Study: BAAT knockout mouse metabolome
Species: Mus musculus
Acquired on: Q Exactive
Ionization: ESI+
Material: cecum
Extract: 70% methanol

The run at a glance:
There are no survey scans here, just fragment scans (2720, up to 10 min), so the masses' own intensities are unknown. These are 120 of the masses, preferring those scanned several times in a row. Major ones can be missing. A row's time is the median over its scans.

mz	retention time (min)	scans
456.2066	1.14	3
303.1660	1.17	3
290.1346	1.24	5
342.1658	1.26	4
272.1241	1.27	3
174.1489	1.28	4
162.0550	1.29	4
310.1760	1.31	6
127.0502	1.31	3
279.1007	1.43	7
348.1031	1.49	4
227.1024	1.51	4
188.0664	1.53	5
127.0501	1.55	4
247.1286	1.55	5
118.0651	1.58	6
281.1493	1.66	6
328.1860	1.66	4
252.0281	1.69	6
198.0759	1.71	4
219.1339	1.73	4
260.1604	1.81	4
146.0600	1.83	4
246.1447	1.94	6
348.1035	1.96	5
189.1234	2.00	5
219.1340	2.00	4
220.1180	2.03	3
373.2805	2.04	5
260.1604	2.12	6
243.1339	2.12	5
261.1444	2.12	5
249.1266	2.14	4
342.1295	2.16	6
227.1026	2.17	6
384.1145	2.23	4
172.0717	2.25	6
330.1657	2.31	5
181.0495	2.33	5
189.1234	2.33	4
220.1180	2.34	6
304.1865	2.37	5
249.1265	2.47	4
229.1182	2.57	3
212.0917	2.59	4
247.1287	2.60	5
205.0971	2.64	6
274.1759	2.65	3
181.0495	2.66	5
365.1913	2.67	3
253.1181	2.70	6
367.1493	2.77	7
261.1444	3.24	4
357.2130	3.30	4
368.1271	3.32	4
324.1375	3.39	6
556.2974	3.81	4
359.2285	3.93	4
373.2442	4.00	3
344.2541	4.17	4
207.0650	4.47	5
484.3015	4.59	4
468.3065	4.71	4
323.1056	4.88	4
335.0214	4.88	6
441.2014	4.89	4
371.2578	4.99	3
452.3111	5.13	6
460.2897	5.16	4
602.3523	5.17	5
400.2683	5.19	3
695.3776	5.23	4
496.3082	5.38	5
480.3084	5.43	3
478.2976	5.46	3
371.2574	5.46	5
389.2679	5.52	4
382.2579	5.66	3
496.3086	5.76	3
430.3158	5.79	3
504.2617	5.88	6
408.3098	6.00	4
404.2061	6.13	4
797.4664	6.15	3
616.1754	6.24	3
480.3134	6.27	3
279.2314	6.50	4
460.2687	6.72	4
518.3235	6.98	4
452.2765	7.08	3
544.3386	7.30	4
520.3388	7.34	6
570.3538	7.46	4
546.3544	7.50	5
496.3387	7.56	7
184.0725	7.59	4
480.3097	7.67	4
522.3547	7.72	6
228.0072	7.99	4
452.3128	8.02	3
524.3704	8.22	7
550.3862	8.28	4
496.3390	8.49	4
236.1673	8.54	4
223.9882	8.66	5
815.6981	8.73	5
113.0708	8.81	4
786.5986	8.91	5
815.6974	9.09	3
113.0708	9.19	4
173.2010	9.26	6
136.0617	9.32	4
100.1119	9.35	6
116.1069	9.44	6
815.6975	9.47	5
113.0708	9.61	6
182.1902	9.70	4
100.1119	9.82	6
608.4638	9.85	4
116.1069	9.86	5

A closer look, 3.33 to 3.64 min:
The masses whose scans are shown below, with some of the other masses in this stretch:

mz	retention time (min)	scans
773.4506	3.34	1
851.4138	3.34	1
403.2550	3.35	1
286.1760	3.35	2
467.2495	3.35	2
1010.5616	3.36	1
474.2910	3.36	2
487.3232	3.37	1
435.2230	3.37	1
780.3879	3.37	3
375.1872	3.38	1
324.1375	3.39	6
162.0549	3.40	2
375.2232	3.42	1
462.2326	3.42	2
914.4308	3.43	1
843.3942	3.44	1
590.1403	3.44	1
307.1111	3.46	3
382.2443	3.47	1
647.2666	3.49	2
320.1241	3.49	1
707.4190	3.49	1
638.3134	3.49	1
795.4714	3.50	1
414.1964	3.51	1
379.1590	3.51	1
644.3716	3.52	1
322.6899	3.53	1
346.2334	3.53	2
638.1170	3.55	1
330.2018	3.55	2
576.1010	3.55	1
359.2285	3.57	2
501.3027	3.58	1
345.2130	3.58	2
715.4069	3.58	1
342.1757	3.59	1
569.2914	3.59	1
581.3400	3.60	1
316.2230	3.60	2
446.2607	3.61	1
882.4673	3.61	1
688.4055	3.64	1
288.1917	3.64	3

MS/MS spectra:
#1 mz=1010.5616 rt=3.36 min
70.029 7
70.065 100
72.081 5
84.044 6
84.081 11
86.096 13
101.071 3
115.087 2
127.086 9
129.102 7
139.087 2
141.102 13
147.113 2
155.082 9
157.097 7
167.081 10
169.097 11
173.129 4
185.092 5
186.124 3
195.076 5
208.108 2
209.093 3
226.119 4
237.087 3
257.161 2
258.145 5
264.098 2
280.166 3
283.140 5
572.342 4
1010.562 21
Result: C44H76N13O14+; most likely C44H75N13O14 as [M+H]+. No structure assigned.
Assigned peaks:
1010.562 C44H76N13O14+ precursor
258.145 C11H20N3O4+
195.076 C9H11N2O3+
185.092 C8H13N2O3+
169.097 C8H13N2O2+
167.081 C8H11N2O2+
157.097 C7H13N2O2+
155.082 C7H11N2O2+
141.102 C7H13N2O+
129.102 C6H13N2O+
127.086 C6H11N2O+
86.096 C5H12N+
84.081 C5H10N+
84.044 C4H6NO+
72.081 C4H10N+
70.065 C4H8N+
70.029 C3H4NO+

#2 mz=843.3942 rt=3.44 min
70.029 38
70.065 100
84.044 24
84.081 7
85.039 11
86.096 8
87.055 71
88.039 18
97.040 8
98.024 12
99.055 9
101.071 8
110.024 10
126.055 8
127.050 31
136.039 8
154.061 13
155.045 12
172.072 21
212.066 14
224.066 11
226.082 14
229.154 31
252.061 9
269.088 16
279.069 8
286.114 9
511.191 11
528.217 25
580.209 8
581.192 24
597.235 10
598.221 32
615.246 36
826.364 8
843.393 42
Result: Ion formula probably C38H55N10O12+. This ion alone may not settle the call.
Assigned peaks:
843.393 C38H55N10O12+ precursor
598.221 C22H32N9O11+
581.192 C22H29N8O11+
580.209 C22H30N9O10+
286.114 C10H16N5O5+
269.088 C10H13N4O5+
252.061 C10H10N3O5+
229.154 C11H21N2O3+
226.082 C9H12N3O4+
224.066 C9H10N3O4+
212.066 C8H10N3O4+
172.072 C6H10N3O3+
155.045 C6H7N2O3+
154.061 C6H8N3O2+
136.039 C7H6NO2+
127.050 C5H7N2O2+
126.055 C6H8NO2+
110.024 C5H4NO2+
101.071 C4H9N2O+
99.055 C4H7N2O+
98.024 C4H4NO2+
97.040 C4H5N2O+
88.039 C3H6NO2+
87.055 C3H7N2O+
86.096 C5H12N+
85.039 C3H5N2O+
84.081 C5H10N+
84.044 C4H6NO+
70.065 C4H8N+
70.029 C3H4NO+

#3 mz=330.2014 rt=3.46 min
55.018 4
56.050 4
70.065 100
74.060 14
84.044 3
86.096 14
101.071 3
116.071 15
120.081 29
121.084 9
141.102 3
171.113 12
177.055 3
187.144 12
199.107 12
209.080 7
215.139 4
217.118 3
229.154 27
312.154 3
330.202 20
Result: [M+H]+ of C15H27N3O5; a weak lead is Ile-Thr-Pro, CCC(C)C(N)C(=O)NC(C(=O)N1CCCC1C(=O)O)C(C)O or something close to it. Likely class: Carboxylic acids and derivatives.
Assigned peaks:
330.202 C15H28N3O5+ precursor
229.154 C11H21N2O3+
215.139 C10H19N2O3+
199.107 C9H15N2O3+
187.144 C9H19N2O2+
171.113 C8H15N2O2+
120.081 C8H10N+
116.071 C5H10NO2+
86.096 C5H12N+
74.060 C3H8NO+
70.065 C4H8N+
56.050 C3H6N+
55.018 C3H3O+

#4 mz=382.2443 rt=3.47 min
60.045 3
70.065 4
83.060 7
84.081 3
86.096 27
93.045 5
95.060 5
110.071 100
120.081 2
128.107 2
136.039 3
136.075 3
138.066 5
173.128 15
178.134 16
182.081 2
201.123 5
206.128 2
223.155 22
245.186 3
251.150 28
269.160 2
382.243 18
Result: [M+H]+ of C18H31N5O4; a weak lead is CCC(C)C(NC(=O)C(Cc1cnc[nH]1)NC(=O)C(N)CC(C)C)C(=O)O or something close to it.
Assigned peaks:
382.243 C18H32N5O4+ precursor
251.150 C12H19N4O2+
223.155 C11H19N4O+
201.123 C9H17N2O3+
178.134 C10H16N3+
173.128 C8H17N2O2+
138.066 C6H8N3O+
110.071 C5H8N3+
95.060 C5H7N2+
93.045 C5H5N2+
86.096 C5H12N+
83.060 C4H7N2+
70.065 C4H8N+

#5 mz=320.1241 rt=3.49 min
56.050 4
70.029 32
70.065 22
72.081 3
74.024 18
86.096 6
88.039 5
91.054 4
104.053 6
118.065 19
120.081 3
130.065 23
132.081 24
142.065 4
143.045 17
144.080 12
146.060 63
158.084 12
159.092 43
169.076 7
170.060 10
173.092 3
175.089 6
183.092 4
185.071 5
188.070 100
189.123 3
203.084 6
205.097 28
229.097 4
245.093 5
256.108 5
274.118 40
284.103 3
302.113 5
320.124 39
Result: [M+H]+ of C15H17N3O5; a weak lead is NC(CC(=O)NC(Cc1c[nH]c2ccccc12)C(=O)O)C(=O)O or something close to it. Likely class: Carboxylic acids and derivatives.
Structure candidates for C15H17N3O5 [M+H]+, most likely first:
NC(CC(=O)NC(Cc1c[nH]c2ccccc12)C(=O)O)C(=O)O 40%
aspartyltryptophan, NC(CC(=O)O)C(=O)NC(Cc1c[nH]c2ccccc12)C(=O)O 21%
not listed 39%
Assigned peaks:
320.124 C15H18N3O5+ precursor
302.113 C15H16N3O4+
274.118 C14H16N3O3+
256.108 C14H14N3O2+
245.093 C13H13N2O3+
205.097 C11H13N2O2+
188.070 C11H10NO2+
185.071 C11H9N2O+
170.060 C11H8NO+
169.076 C11H9N2+
159.092 C10H11N2+
158.084 C10H10N2+•
146.060 C9H8NO+
144.080 C10H10N+
143.045 C5H7N2O3+
132.081 C9H10N+
130.065 C9H8N+
118.065 C8H8N+
88.039 C3H6NO2+
86.096 C5H12N+
74.024 C2H4NO2+
70.065 C4H8N+
70.029 C3H4NO+

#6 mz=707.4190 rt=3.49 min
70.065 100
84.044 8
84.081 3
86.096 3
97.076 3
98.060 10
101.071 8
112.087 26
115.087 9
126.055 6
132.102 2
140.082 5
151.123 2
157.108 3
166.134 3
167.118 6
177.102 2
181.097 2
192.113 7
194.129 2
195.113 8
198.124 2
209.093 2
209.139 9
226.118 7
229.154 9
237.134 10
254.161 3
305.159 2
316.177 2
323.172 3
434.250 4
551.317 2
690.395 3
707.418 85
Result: Low-mass fragments fit 167.118 C9H15N2O+, 140.082 C6H10N3O+, 126.055 C6H8NO2+, 115.087 C5H11N2O+, 112.087 C5H10N3+, 101.071 C4H9N2O+, 98.060 C5H8NO+, 84.044 C4H6NO+, 70.065 C4H8N+. Often a marker: 70.065 (proline immonium); isomers are possible. Tentative formulas, best first: C40H59N4O5S+, score 0.12; C36H59N4O10+, score 0.11. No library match.

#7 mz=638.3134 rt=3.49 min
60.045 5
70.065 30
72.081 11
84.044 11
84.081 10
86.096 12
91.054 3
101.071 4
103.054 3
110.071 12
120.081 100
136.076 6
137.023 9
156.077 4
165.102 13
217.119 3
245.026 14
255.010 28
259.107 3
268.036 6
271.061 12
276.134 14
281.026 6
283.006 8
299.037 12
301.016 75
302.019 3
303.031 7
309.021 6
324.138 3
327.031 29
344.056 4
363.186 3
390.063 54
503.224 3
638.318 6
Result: Low-mass fragments fit 165.102 C9H13N2O+, 136.076 C8H10NO+, 120.081 C8H10N+, 110.071 C5H8N3+, 86.096 C5H12N+, 84.081 C5H10N+, 84.044 C4H6NO+, 72.081 C4H10N+, 70.065 C4H8N+. Often a marker: 120.081 (phenylalanine immonium), 70.065 (proline immonium); isomers are possible. No confident formula. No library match.

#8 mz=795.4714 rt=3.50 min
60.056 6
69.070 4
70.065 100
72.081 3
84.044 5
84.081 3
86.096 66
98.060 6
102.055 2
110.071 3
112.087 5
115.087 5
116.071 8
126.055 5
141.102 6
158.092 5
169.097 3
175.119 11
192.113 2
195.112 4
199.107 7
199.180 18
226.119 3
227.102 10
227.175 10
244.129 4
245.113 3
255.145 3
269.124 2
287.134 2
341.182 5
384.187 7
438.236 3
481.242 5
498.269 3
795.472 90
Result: Ion formula probably C36H63N10O10+. A better scan would help confirm this.
Assigned peaks:
795.472 C36H63N10O10+ precursor
481.242 C25H37O9+
244.129 C10H18N3O4+
227.175 C12H23N2O2+
227.102 C10H15N2O4+
199.180 C11H23N2O+
199.107 C9H15N2O3+
175.119 C6H15N4O2+
158.092 C6H12N3O2+
141.102 C7H13N2O+
126.055 C6H8NO2+
116.071 C5H10NO2+
115.087 C5H11N2O+
112.087 C5H10N3+
98.060 C5H8NO+
86.096 C5H12N+
84.044 C4H6NO+
70.065 C4H8N+

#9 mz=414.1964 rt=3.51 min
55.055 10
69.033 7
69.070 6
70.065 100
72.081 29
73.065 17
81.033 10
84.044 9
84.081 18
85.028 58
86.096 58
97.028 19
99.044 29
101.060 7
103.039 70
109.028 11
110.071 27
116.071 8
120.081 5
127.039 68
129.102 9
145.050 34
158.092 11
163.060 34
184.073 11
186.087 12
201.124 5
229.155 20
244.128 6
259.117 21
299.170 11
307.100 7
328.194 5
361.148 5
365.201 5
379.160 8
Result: Low-mass fragments fit 163.060 C6H11O5+, 158.092 C6H12N3O2+, 145.050 C6H9O4+, 129.102 C6H13N2O+, 127.039 C6H7O3+, 120.081 C8H10N+, 116.071 C5H10NO2+, 110.071 C5H8N3+, 109.028 C6H5O2+, 103.039 C4H7O3+, 101.060 C5H9O2+, 99.044 C5H7O2+, 97.028 C5H5O2+, 86.096 C5H12N+, 85.028 C4H5O2+, 84.081 C5H10N+, 84.044 C4H6NO+, 81.033 C5H5O+, 73.065 C4H9O+, 72.081 C4H10N+, 70.065 C4H8N+, 69.070 C5H9+, 69.033 C4H5O+, 55.055 C4H7+. Often a marker: 163.060 (hexose oxonium), 110.071 (histidine immonium), 84.081 (lysine or pipecolate immonium); isomers are possible. No confident formula. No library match.

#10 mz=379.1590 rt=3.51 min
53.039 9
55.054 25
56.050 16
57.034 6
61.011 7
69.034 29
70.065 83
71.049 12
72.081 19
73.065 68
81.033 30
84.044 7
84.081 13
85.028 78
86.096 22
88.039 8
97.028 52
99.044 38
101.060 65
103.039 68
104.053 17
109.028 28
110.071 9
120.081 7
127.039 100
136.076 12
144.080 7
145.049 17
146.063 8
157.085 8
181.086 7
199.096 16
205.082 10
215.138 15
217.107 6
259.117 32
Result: Losses from the precursor: C6H12O6 to 199.096, C12H20O10 to 55.054. Low-mass fragments fit 157.085 C8H13O3+, 145.049 C6H9O4+, 144.080 C10H10N+, 136.076 C8H10NO+, 127.039 C6H7O3+, 120.081 C8H10N+, 110.071 C5H8N3+, 109.028 C6H5O2+, 103.039 C4H7O3+, 101.060 C5H9O2+, 99.044 C5H7O2+, 97.028 C5H5O2+, 88.039 C3H6NO2+, 86.096 C5H12N+, 85.028 C4H5O2+, 84.081 C5H10N+, 84.044 C4H6NO+, 81.033 C5H5O+, 73.065 C4H9O+, 72.081 C4H10N+, 71.049 C4H7O+, 70.065 C4H8N+, 69.034 C4H5O+, 57.034 C3H5O+, 56.050 C3H6N+, 55.054 C4H7+, 53.039 C4H5+. Often a marker: 86.096 (leucine or isoleucine immonium), 70.065 (proline immonium); isomers are possible. No confident formula. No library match.

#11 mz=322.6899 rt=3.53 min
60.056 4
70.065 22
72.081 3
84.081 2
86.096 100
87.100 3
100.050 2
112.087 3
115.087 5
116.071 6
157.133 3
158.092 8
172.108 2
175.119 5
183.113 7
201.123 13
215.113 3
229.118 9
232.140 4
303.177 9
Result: Low-mass fragments fit 116.071 C5H10NO2+, 86.096 C5H12N+, 70.065 C4H8N+. Often a marker: 86.096 (leucine or isoleucine immonium), 70.065 (proline immonium); isomers are possible. No confident formula. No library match.

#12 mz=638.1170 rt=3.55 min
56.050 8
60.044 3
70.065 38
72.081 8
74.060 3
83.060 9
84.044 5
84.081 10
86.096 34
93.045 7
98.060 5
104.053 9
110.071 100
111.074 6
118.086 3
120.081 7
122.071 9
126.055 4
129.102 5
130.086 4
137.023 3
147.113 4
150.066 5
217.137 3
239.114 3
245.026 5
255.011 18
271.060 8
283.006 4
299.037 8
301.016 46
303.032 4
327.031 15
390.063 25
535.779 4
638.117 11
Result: Low-mass fragments fit 129.102 C6H13N2O+, 122.071 C6H8N3+, 120.081 C8H10N+, 110.071 C5H8N3+, 98.060 C5H8NO+, 93.045 C5H5N2+, 86.096 C5H12N+, 84.081 C5H10N+, 83.060 C4H7N2+, 72.081 C4H10N+, 70.065 C4H8N+, 56.050 C3H6N+. Often a marker: 110.071 (histidine immonium), 86.096 (leucine or isoleucine immonium), 70.065 (proline immonium); isomers are possible. No confident formula. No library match.

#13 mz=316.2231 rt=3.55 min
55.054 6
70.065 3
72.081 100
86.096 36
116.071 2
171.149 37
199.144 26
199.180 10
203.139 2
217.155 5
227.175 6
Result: Likely CC(C)C(N)C(=O)NC(C(=O)NC(C(=O)O)C(C)C)C(C)C or a close isomer (C15H29N3O4, [M+H]+). Likely class: Polypeptides.
Assigned peaks:
227.175 C12H23N2O2+
217.155 C10H21N2O3+
199.180 C11H23N2O+
199.144 C10H19N2O2+
171.149 C9H19N2O+
86.096 C5H12N+
72.081 C4H10N+
55.054 C4H7+

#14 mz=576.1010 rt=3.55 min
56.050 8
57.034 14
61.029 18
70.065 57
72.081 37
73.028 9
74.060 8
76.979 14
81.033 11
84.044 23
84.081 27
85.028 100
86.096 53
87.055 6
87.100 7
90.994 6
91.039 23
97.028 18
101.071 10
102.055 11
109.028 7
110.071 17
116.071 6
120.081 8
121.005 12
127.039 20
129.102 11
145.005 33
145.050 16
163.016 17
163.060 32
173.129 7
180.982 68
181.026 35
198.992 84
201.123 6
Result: Low-mass fragments fit 129.102 C6H13N2O+, 127.039 C6H7O3+, 120.081 C8H10N+, 116.071 C5H10NO2+, 110.071 C5H8N3+, 109.028 C6H5O2+, 102.055 C4H8NO2+, 101.071 C4H9N2O+, 97.028 C5H5O2+, 91.039 C3H7O3+, 87.055 C3H7N2O+, 86.096 C5H12N+, 85.028 C4H5O2+, 84.081 C5H10N+, 84.044 C4H6NO+, 81.033 C5H5O+, 74.060 C3H8NO+, 73.028 C3H5O2+, 72.081 C4H10N+, 70.065 C4H8N+, 61.029 C2H5O2+, 57.034 C3H5O+, 56.050 C3H6N+. Often a marker: 110.071 (histidine immonium), 86.096 (leucine or isoleucine immonium), 84.081 (lysine or pipecolate immonium); isomers are possible. No confident formula. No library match.

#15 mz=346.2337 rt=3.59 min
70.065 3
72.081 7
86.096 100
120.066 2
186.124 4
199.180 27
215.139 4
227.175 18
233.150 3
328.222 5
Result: [M+H]+ of C16H31N3O5; a weak lead is Leu-Leu-Thr, CC(C)CC(N)C(=O)NC(CC(C)C)C(=O)NC(C(=O)O)C(C)O or something close to it. Likely class: Polypeptides.
Assigned peaks:
328.222 C16H30N3O4+
227.175 C12H23N2O2+
215.139 C10H19N2O3+
199.180 C11H23N2O+
86.096 C5H12N+
72.081 C4H10N+

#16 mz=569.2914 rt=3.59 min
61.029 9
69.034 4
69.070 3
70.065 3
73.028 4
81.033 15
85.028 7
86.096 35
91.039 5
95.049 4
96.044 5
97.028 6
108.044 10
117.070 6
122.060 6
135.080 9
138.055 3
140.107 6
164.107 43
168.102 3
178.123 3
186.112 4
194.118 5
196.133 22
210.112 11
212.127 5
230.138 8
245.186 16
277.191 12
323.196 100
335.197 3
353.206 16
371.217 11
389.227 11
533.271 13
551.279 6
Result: Losses from the precursor: 2 H2O to 533.271, C6H12O6 to 389.227, C12H20O10 to 245.186. Low-mass fragments fit 164.107 C10H14NO+, 140.107 C8H14NO+, 135.080 C9H11O+, 122.060 C7H8NO+, 117.070 C9H9+, 108.044 C6H6NO+, 97.028 C5H5O2+, 96.044 C5H6NO+, 86.096 C5H12N+, 85.028 C4H5O2+, 81.033 C5H5O+, 61.029 C2H5O2+. Often a marker: 86.096 (leucine or isoleucine immonium); isomers are possible. No confident formula. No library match.

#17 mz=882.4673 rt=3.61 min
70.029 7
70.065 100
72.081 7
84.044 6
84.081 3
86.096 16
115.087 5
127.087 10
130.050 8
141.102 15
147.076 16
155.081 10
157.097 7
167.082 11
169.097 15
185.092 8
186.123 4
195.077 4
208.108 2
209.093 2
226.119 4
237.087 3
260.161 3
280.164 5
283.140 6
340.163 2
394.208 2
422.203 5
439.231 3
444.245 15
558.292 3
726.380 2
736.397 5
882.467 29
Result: Ion formula probably C38H64N11O13+.
Assigned peaks:
882.467 C38H64N11O13+ precursor
283.140 C12H19N4O4+
186.123 C8H16N3O2+
185.092 C8H13N2O3+
169.097 C8H13N2O2+
167.082 C8H11N2O2+
157.097 C7H13N2O2+
155.081 C7H11N2O2+
147.076 C5H11N2O3+
141.102 C7H13N2O+
130.050 C5H8NO3+
127.087 C6H11N2O+
115.087 C5H11N2O+
86.096 C5H12N+
84.044 C4H6NO+
72.081 C4H10N+
70.065 C4H8N+
70.029 C3H4NO+

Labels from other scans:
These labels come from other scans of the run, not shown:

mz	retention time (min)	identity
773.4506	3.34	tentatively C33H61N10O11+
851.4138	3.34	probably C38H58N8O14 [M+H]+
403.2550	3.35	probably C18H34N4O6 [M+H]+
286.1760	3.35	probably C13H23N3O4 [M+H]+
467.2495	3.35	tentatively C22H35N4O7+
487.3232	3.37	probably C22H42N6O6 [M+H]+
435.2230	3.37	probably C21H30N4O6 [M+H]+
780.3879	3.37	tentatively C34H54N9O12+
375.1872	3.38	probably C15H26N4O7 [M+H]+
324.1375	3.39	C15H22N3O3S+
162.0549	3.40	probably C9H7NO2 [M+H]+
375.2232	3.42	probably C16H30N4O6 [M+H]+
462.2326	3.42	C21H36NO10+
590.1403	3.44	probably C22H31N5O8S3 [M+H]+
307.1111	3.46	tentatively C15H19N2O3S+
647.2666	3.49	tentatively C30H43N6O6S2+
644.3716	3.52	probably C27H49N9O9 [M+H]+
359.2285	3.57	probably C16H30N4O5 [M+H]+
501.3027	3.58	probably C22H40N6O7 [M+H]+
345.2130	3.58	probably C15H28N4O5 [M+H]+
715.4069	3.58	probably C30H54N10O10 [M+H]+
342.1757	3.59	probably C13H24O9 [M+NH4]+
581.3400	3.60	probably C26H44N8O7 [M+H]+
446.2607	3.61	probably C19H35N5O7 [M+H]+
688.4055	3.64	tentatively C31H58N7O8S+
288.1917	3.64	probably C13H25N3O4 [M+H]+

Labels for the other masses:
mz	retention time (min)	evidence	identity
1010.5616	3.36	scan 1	probably C44H75N13O14 [M+H]+
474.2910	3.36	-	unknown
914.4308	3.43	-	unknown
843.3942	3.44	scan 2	tentatively C38H55N10O12+
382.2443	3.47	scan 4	tentatively CCC(C)C(NC(=O)C(Cc1cnc[nH]1)NC(=O)C(N)CC(C)C)C(=O)O or an isomer, C18H31N5O4 [M+H]+
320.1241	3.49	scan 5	tentatively NC(CC(=O)NC(Cc1c[nH]c2ccccc12)C(=O)O)C(=O)O or an isomer, C15H17N3O5 [M+H]+
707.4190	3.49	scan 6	unknown
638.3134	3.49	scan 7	unknown
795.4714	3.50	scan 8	tentatively C36H63N10O10+
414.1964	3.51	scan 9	unknown
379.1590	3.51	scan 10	unknown
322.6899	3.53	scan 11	unknown
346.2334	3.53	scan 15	tentatively Leu-Leu-Thr or an isomer, C16H31N3O5 [M+H]+
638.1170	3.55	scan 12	unknown
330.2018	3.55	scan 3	tentatively Ile-Thr-Pro or an isomer, C15H27N3O5 [M+H]+
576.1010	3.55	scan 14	unknown
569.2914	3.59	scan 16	unknown
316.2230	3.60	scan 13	likely CC(C)C(N)C(=O)NC(C(=O)NC(C(=O)O)C(C)C)C(C)C or an isomer, C15H29N3O4 [M+H]+
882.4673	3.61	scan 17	tentatively C38H64N11O13+